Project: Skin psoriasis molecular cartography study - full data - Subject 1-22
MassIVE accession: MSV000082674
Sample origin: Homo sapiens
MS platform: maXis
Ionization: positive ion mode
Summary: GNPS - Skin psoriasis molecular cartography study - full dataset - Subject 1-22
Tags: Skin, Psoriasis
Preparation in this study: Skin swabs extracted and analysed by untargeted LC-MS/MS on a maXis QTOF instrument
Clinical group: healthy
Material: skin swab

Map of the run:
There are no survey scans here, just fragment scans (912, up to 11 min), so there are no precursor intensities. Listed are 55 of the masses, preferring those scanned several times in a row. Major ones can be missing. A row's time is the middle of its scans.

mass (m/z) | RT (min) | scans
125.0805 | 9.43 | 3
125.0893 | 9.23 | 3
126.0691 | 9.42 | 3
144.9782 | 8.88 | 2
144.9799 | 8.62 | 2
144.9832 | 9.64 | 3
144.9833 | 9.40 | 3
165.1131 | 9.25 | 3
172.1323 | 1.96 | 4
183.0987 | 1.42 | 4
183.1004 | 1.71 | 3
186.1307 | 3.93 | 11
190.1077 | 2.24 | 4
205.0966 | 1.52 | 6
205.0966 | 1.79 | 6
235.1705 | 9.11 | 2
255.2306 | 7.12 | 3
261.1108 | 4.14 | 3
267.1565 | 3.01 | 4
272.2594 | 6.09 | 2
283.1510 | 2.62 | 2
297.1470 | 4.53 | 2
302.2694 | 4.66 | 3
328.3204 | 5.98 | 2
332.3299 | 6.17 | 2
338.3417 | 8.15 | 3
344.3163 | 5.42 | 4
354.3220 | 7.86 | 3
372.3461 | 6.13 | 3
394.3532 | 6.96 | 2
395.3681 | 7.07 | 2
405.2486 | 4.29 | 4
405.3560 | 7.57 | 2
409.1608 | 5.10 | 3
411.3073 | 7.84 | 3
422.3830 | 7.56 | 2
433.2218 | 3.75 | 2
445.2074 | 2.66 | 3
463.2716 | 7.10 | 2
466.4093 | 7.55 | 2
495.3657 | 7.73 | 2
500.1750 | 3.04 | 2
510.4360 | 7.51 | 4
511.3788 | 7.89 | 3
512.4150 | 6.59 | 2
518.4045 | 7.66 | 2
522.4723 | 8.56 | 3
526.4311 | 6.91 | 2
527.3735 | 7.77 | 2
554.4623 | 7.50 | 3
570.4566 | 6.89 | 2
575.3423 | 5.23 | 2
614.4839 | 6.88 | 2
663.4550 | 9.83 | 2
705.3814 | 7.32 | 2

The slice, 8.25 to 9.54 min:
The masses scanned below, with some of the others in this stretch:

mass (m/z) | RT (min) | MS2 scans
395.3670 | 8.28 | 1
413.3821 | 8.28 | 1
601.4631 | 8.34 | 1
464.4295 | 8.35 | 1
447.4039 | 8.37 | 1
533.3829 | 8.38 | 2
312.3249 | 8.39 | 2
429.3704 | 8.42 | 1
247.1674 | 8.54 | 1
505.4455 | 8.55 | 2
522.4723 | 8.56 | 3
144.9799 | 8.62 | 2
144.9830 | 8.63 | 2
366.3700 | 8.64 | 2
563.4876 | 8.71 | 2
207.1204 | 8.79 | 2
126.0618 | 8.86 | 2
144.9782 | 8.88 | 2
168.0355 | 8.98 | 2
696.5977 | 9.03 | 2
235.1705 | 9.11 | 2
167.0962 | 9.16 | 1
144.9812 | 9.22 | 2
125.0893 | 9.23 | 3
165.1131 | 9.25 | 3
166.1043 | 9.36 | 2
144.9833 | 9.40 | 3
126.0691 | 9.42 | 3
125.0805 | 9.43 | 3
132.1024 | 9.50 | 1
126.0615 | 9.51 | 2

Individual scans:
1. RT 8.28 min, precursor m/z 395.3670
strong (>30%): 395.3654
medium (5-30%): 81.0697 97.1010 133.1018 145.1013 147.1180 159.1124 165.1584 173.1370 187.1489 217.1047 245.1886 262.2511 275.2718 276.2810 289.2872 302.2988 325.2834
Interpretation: Tentative composition C29H47+.

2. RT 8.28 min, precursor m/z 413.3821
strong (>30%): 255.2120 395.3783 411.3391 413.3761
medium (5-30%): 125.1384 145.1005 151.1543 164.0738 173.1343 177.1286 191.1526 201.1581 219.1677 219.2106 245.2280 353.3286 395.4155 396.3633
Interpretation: No confident match or formula.

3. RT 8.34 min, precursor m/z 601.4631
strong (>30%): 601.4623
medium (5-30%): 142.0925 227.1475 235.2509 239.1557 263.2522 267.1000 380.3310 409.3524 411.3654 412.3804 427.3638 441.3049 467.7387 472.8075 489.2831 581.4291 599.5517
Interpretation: Tentative composition C32H66NaO8+. This ion alone may not settle the call. Much of the strong signal is not assigned to this ion.

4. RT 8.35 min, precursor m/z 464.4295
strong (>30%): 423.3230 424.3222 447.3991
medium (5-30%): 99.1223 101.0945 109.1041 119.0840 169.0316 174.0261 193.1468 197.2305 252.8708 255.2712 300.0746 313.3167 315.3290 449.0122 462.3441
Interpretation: Tentative composition C26H58NO5+. A better scan would help confirm this. Much of the strong signal is not assigned to this ion.

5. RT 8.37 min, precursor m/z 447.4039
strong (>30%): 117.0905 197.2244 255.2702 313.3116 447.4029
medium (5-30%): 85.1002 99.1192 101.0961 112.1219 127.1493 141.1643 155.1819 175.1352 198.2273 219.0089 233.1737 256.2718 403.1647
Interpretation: C26H55O5+; most likely C26H54O5 as [M+H]+. No structure assigned.

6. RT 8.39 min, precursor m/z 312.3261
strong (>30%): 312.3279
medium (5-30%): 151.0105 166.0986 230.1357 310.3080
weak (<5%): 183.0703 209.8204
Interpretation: Tentative composition C20H42NO+.

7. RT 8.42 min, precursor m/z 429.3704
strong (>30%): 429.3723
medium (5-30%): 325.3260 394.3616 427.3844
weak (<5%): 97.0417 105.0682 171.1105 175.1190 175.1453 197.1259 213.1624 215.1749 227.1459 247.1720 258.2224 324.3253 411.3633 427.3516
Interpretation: The ion is C29H49O2+. A better scan would help confirm this.

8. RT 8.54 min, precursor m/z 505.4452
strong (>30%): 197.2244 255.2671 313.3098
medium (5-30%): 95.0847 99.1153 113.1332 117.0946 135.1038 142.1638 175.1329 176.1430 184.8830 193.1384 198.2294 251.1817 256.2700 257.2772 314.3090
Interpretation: Small ions: 113.1332 C8H17+.

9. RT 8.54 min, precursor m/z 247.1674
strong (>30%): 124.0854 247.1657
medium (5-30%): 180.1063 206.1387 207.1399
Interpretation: The ion is C12H19N6+. A better scan would help confirm this. Much of the strong signal is not assigned to this ion.

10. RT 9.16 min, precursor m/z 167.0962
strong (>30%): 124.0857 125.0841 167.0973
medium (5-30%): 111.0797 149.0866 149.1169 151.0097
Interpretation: Mass differences fit H2O to 149.0866.

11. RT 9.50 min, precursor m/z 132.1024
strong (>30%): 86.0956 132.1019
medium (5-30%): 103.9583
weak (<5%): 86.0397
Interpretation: C6H14NO2+; most likely C6H13NO2 as [M+H]+. No structure assigned. Estimated probability 0.95. Class: Carboxylic acids and derivatives.
Fragment ions: 86.0956 = C5H12N+ (CH2O2 lost); 132.1019 = C6H14NO2+ (precursor)

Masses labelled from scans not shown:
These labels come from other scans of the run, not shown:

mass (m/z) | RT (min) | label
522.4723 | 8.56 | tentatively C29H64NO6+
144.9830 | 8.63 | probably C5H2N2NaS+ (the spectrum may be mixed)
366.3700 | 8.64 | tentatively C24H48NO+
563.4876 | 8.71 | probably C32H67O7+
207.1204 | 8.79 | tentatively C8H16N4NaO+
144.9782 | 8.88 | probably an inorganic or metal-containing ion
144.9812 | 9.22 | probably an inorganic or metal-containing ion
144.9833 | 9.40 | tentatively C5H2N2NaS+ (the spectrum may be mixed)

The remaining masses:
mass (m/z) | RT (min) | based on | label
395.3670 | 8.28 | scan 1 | tentatively C29H47+
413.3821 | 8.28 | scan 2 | no label
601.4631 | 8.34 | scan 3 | tentatively C32H66NaO8+ (the spectrum may be mixed)
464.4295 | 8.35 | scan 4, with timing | probably [M+NH4]+ of the molecule that gives 447.4039 (C26H54O5)
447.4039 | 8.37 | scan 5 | probably C26H54O5 [M+H]+
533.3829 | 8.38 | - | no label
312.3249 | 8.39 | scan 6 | tentatively C20H42NO+
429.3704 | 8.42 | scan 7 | probably C29H49O2+
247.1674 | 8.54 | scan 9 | probably C12H19N6+ (the spectrum may be mixed)
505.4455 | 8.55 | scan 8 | no label
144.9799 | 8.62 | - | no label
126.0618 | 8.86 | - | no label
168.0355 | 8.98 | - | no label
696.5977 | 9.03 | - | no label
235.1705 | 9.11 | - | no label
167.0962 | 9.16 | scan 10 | no label
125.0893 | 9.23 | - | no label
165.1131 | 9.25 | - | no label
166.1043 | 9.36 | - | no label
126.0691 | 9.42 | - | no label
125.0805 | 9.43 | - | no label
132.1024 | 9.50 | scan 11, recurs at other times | probably C6H13NO2 [M+H]+ (perhaps background, or a peak's tail)
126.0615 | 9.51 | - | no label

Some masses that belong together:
- At 8.37 min, 2 masses probably come from one molecule, C26H54O5: 447.4039 [M+H]+ and 464.4295 [M+NH4]+.